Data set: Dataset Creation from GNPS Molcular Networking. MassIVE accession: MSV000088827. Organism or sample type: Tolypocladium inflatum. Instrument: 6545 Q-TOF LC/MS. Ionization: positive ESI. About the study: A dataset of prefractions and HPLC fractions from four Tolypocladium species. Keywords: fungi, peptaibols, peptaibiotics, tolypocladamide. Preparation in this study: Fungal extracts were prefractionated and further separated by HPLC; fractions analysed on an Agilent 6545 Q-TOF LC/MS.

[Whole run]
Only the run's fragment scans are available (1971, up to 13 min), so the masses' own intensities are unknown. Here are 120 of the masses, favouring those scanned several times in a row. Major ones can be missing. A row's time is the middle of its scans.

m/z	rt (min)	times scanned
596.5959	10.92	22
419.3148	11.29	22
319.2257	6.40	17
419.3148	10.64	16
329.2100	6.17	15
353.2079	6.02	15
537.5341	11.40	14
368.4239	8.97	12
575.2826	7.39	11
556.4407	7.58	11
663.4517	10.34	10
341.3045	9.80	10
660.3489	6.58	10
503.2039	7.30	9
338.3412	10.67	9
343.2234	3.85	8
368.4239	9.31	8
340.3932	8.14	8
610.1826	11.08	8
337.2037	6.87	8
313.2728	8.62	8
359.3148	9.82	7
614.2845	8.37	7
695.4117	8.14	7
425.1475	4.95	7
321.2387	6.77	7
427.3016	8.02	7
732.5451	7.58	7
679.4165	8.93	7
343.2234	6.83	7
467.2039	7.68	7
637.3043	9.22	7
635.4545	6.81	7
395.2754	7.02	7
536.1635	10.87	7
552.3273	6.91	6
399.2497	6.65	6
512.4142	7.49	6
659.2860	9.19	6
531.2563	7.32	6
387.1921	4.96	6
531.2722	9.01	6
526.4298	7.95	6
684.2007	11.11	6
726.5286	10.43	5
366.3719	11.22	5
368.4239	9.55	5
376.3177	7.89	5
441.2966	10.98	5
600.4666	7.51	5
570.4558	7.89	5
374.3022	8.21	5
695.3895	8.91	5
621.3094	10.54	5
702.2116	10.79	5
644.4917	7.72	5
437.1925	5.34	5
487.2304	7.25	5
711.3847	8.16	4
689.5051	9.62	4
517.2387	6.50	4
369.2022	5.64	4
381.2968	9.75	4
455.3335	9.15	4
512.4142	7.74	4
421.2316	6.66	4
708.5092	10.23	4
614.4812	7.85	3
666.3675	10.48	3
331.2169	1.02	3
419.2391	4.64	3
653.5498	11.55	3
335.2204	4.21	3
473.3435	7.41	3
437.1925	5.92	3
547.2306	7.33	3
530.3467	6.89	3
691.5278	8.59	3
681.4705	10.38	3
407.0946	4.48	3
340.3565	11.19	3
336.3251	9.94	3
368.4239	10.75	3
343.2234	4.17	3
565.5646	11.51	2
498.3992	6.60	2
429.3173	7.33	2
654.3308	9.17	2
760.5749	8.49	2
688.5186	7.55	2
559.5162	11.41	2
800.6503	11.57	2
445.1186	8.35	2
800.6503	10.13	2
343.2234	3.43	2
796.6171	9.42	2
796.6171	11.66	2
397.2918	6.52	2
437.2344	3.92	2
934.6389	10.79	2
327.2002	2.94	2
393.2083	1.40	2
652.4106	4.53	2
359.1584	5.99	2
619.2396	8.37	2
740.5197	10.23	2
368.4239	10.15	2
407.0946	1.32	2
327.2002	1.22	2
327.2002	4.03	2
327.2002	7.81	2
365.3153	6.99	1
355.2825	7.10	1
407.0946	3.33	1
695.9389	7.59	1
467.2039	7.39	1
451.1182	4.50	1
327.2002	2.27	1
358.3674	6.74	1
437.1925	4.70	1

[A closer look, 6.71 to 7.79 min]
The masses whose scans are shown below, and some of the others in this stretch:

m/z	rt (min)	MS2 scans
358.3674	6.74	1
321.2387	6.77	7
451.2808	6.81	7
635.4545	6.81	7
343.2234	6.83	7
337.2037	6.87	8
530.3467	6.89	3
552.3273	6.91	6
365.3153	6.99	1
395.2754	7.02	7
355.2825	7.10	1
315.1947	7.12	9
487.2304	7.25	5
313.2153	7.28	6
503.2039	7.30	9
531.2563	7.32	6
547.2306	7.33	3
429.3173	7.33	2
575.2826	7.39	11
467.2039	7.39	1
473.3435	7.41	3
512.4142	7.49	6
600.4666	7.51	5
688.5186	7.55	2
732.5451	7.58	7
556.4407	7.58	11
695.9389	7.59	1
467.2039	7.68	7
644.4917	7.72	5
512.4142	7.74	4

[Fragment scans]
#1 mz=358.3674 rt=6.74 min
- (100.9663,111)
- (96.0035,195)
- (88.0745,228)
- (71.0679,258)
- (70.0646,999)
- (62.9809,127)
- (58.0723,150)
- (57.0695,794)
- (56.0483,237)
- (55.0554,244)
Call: Likely formula C22H47NO2 ([M+H]+, ion C22H48NO2+). A better scan would help confirm this.
Possible structures for C22H47NO2 [M+H]+ (probability): Stearyldiethanolamine, CCCCCCCCCCCCCCCCCCN(CCO)CCO, p=17% | CC(CCOCCNCCOCCC(C)CC(C)(C)C)CC(C)(C)C, p=3% | something else, p=80%
Peak formulas, by exact mass: 70.0646 C4H8N+ | 57.0695 C4H9+

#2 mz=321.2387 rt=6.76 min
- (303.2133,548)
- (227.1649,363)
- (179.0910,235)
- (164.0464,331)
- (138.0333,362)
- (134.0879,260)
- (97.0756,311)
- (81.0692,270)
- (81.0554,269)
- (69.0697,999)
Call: Tentative composition C18H34NaO3+. This spectrum alone may not be enough to confirm it.

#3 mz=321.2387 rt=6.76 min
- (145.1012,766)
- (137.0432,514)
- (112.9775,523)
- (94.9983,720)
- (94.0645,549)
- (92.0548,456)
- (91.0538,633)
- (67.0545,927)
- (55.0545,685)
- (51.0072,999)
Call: Tentative composition C18H34NaO3+. This spectrum alone may not be enough to confirm it.

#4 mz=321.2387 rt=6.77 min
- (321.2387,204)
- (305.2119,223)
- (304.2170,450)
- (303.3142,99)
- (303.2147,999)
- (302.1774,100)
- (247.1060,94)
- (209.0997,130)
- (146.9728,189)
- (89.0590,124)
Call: Low-mass fragments fit 89.0590 C4H9O2+. No confident formula. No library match.

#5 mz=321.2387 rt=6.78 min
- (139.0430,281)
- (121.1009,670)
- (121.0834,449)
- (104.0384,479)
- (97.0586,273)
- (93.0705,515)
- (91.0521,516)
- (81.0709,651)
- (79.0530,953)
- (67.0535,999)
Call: Tentative composition C18H34NaO3+. This spectrum alone may not be enough to confirm it.

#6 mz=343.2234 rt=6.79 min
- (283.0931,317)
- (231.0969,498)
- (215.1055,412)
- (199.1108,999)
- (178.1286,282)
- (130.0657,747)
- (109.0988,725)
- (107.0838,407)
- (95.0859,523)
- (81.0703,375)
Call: Low-mass fragments fit 130.0657 C9H8N+, 95.0859 C7H11+, 81.0703 C6H9+. No confident formula. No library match.

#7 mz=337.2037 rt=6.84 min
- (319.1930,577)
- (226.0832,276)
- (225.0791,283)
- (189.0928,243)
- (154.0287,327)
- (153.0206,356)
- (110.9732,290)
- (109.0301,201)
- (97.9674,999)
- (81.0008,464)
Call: Mass differences fit H2O to 319.1930. Ranked ion formulas (unconfirmed): C16H33O5S+ 0.12. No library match.

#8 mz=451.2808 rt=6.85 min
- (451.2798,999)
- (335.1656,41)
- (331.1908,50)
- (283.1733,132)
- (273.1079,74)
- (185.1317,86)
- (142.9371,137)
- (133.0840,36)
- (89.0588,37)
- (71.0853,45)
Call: Low-mass fragments fit 89.0588 C4H9O2+, 71.0853 C5H11+. No confident formula. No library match.

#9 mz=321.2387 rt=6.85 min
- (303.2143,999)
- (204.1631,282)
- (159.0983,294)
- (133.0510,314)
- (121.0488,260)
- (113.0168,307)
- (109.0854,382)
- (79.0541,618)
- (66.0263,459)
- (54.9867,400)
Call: Low-mass fragments fit 79.0541 C6H7+. No confident formula. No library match.

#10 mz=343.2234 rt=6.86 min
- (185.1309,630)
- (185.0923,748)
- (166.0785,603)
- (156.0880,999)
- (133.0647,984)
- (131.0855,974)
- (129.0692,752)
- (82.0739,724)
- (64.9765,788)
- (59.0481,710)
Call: Tentative composition C20H32NaO3+.
Peak formulas, by exact mass: 185.0923 C11H14NaO+ loss of C9H18O2 | 133.0647 C9H9O+ | 131.0855 C10H11+ | 129.0692 C10H9+ | 59.0481 C3H7O+

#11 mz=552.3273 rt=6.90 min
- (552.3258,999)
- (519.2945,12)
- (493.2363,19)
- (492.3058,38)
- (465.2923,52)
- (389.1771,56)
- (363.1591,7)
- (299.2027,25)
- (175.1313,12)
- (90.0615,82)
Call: Tentative composition C31H47NNaO6+. Another ion of the same compound would help confirm this.

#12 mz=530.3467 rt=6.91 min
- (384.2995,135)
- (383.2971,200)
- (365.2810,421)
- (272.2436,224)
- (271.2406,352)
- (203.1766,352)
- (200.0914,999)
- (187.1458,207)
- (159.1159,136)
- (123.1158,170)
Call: Tentative composition C31H48NO6+. A better scan would help confirm this.
Peak formulas, by exact mass: 384.2995 C26H40O2+• | 271.2406 C20H31+ | 200.0914 C9H14NO4+ | 159.1159 C12H15+ | 123.1158 C9H15+

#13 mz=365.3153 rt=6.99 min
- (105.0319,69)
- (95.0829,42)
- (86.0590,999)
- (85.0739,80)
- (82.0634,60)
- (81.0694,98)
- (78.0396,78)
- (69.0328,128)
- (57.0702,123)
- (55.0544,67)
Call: Likely formula C22H40N2O2 ([M+H]+, ion C22H41N2O2+).
Possible structures for C22H40N2O2 [M+H]+ (probability): CCCCCC=CCC=CCCCCCCCC(=O)NCCCC(N)=O (in silico), p=21% | something else, p=79%
Peak formulas, by exact mass: 86.0590 C4H8NO+ | 81.0694 C6H9+ | 69.0328 C4H5O+ | 57.0702 C4H9+ | 55.0544 C4H7+

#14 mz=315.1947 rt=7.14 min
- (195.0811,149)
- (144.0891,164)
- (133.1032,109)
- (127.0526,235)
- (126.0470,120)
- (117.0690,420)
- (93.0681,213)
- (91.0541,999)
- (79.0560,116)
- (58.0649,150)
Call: Likely formula C20H26O3 ([M+H]+, ion C20H27O3+).
Peak formulas, by exact mass: 126.0470 C10H6+• | 117.0690 C9H9+ loss of C11H18O3 | 91.0541 C7H7+

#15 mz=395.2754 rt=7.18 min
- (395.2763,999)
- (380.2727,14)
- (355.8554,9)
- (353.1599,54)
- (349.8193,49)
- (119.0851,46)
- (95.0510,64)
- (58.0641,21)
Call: Low-mass fragments fit 119.0851 C9H11+, 58.0641 C3H8N+. No confident formula. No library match.

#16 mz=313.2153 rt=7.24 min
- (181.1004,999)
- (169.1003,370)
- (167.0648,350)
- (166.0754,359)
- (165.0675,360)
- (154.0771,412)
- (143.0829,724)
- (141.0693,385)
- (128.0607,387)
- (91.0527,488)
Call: Likely formula C21H28O2 ([M+H]+, ion C21H29O2+). Some main peaks are unassigned, so the spectrum may be mixed.

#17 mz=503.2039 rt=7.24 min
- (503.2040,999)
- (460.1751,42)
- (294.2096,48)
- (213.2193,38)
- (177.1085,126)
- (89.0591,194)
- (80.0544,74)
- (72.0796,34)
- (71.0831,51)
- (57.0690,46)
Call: Low-mass fragments fit 89.0591 C4H9O2+, 57.0690 C4H9+. No confident formula. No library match.

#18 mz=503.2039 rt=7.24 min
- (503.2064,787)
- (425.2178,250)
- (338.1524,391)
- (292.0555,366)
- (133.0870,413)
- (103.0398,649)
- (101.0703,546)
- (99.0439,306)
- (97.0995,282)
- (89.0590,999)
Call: Low-mass fragments fit 103.0398 C4H7O3+, 101.0703 C4H9N2O+, 89.0590 C4H9O2+. No confident formula. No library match.

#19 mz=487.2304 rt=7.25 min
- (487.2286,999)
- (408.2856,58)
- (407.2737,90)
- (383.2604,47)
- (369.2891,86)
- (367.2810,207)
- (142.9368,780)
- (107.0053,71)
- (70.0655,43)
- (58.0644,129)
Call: Mass differences fit SO3 to 407.2737. Low-mass fragments fit 70.0655 C4H8N+, 58.0644 C3H8N+. No confident formula. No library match.

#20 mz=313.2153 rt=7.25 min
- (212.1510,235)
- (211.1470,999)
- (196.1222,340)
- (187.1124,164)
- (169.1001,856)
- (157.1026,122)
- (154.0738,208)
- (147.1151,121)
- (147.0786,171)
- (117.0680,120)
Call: Ion formula C21H29O2+; adduct and structure open. A better scan would help confirm this.
Peak formulas, by exact mass: 211.1470 C16H19+ loss of C5H10O2 | 187.1124 C13H15O+ loss of C8H14O | 169.1001 C13H13+ loss of C8H16O2

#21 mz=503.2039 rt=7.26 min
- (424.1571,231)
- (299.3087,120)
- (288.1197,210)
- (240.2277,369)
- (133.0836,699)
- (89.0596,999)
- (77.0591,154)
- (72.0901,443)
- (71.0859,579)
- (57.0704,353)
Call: Low-mass fragments fit 89.0596 C4H9O2+, 77.0591 C3H9O2+, 71.0859 C5H11+, 57.0704 C4H9+. No confident formula. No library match.

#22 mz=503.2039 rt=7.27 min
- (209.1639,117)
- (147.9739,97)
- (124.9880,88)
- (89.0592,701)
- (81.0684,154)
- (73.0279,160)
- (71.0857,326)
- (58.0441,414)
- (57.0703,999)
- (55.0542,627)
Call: Low-mass fragments fit 89.0592 C4H9O2+, 73.0279 C3H5O2+, 71.0857 C5H11+, 57.0703 C4H9+, 55.0542 C4H7+. No confident formula. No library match.

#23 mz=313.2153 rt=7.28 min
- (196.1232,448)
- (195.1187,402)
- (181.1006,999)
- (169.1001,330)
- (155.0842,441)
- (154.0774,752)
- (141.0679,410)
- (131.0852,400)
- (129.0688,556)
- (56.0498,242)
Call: Likely formula C21H28O2 ([M+H]+, ion C21H29O2+).
Peak formulas, by exact mass: 196.1232 C15H16+• | 181.1006 C14H13+ loss of C7H16O2 | 169.1001 C13H13+ loss of C8H16O2 | 154.0774 C12H10+• | 131.0852 C10H11+ loss of C11H18O2 | 129.0688 C10H9+ loss of C11H20O2

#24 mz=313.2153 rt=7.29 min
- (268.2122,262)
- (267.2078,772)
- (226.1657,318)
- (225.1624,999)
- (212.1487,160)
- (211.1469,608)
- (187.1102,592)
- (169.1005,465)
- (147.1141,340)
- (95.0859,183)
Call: Ion formula C21H29O2+; adduct and structure open. A better scan would help confirm this.

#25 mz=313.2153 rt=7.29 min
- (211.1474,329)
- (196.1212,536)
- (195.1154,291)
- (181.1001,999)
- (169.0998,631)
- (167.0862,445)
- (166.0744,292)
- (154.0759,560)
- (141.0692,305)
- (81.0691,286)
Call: Tentative composition C21H29O2+.

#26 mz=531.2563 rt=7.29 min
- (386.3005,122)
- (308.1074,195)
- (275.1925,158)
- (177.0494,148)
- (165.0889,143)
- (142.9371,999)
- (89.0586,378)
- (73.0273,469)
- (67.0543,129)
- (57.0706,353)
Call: Low-mass fragments fit 89.0586 C4H9O2+, 73.0273 C3H5O2+, 67.0543 C5H7+, 57.0706 C4H9+. No confident formula. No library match.

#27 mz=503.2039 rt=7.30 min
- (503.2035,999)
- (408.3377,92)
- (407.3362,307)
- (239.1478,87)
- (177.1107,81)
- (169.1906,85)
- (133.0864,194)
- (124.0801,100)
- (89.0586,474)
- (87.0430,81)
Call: Low-mass fragments fit 133.0864 C6H13O3+, 89.0586 C4H9O2+, 87.0430 C4H7O2+. No confident formula. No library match.

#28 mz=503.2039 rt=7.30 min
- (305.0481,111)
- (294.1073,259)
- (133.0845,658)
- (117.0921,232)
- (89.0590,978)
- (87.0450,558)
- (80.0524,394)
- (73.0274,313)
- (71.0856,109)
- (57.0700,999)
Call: Low-mass fragments fit 89.0590 C4H9O2+, 73.0274 C3H5O2+, 71.0856 C5H11+, 57.0700 C4H9+. No confident formula. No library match.

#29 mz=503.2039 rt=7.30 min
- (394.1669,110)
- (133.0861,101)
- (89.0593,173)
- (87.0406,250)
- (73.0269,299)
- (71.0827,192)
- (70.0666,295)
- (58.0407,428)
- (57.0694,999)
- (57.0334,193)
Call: Low-mass fragments fit 133.0861 C6H13O3+, 89.0593 C4H9O2+, 57.0694 C4H9+, 57.0334 C3H5O+. No confident formula. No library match.

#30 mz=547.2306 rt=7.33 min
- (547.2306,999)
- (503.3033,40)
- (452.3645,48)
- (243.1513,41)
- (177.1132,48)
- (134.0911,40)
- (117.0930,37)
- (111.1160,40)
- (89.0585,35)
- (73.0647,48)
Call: Low-mass fragments fit 111.1160 C8H15+. No confident formula. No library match.

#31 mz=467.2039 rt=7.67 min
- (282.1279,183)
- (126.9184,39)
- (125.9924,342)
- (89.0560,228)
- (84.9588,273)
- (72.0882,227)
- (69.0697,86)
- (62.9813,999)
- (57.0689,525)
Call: Tentative composition C25H32NaO7+. A better scan would help confirm this. Some main peaks are unassigned, so the spectrum may be mixed.

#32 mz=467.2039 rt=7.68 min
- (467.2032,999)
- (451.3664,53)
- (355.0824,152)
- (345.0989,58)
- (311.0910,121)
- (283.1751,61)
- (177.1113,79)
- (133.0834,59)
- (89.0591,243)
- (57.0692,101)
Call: Tentative composition C25H32NaO7+. A better scan would help confirm this.

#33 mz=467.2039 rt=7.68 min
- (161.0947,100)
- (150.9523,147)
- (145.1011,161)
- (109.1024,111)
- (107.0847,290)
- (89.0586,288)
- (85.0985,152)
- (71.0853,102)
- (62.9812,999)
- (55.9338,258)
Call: Tentative composition C25H32NaO7+. A better scan would help confirm this. Some main peaks are unassigned, so the spectrum may be mixed.

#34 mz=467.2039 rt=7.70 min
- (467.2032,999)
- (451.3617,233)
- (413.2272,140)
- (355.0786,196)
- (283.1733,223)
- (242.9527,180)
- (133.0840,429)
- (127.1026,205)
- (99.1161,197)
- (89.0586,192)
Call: Tentative composition C25H32NaO7+. A better scan would help confirm this.

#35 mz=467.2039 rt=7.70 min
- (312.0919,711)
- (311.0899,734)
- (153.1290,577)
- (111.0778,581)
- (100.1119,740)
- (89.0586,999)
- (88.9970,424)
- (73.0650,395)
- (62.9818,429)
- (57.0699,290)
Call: Tentative composition C25H32NaO7+. A better scan would help confirm this. Some main peaks are unassigned, so the spectrum may be mixed.

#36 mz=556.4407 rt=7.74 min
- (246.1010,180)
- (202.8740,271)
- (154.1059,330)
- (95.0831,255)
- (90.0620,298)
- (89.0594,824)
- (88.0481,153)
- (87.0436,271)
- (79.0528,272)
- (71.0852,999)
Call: [M+NH4]+ of C28H58O9; probably Octaethylene glycol monododecyl ether, CCCCCCCCCCCCOCCOCCOCCOCCOCCOCCOCCOCCO or a near isomer. Likely class: Organooxygen compounds.
Peak formulas, by exact mass: 89.0594 C4H9O2+ | 87.0436 C4H7O2+ | 71.0852 C5H11+

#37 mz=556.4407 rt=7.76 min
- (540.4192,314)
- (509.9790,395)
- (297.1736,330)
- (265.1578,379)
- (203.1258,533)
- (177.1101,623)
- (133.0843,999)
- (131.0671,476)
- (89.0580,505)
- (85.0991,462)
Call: Ion formula C28H62NO9+; adduct and structure open. Some main peaks are unassigned, so the spectrum may be mixed.

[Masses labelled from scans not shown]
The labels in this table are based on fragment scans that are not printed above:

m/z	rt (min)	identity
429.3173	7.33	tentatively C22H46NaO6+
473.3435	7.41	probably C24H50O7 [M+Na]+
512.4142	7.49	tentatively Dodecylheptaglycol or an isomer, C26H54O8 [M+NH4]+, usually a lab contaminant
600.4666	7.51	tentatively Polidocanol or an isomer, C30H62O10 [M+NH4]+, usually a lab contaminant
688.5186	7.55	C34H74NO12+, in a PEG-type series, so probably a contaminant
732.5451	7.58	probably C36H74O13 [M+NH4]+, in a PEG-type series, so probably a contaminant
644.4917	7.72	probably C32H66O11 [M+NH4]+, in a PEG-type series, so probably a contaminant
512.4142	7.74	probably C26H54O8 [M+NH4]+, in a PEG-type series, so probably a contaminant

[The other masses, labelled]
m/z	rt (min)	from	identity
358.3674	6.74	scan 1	probably C22H47NO2 [M+H]+
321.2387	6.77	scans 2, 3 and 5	tentatively C18H34NaO3+
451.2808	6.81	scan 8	unknown
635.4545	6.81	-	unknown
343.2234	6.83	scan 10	tentatively C20H32NaO3+
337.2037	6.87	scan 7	unknown
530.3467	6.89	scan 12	tentatively C31H48NO6+
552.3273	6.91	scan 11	tentatively C31H47NNaO6+
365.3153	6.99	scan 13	probably C22H40N2O2 [M+H]+
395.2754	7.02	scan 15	unknown
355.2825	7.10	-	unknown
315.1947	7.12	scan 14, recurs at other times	probably C20H26O3 [M+H]+ (perhaps background, or a peak's tail)
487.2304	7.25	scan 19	unknown
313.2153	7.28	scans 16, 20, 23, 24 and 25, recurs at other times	probably C21H28O2 [M+H]+ (the spectrum may be mixed) (perhaps background, or a peak's tail)
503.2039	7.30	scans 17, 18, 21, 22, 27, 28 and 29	unknown
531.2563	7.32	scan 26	unknown
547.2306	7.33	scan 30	unknown
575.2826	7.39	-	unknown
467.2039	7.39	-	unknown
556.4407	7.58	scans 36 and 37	likely Octaethylene glycol monododecyl ether or an isomer, C28H58O9 [M+NH4]+, usually a lab contaminant
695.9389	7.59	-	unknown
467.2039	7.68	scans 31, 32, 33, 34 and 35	tentatively C25H32NaO7+ (the spectrum may be mixed)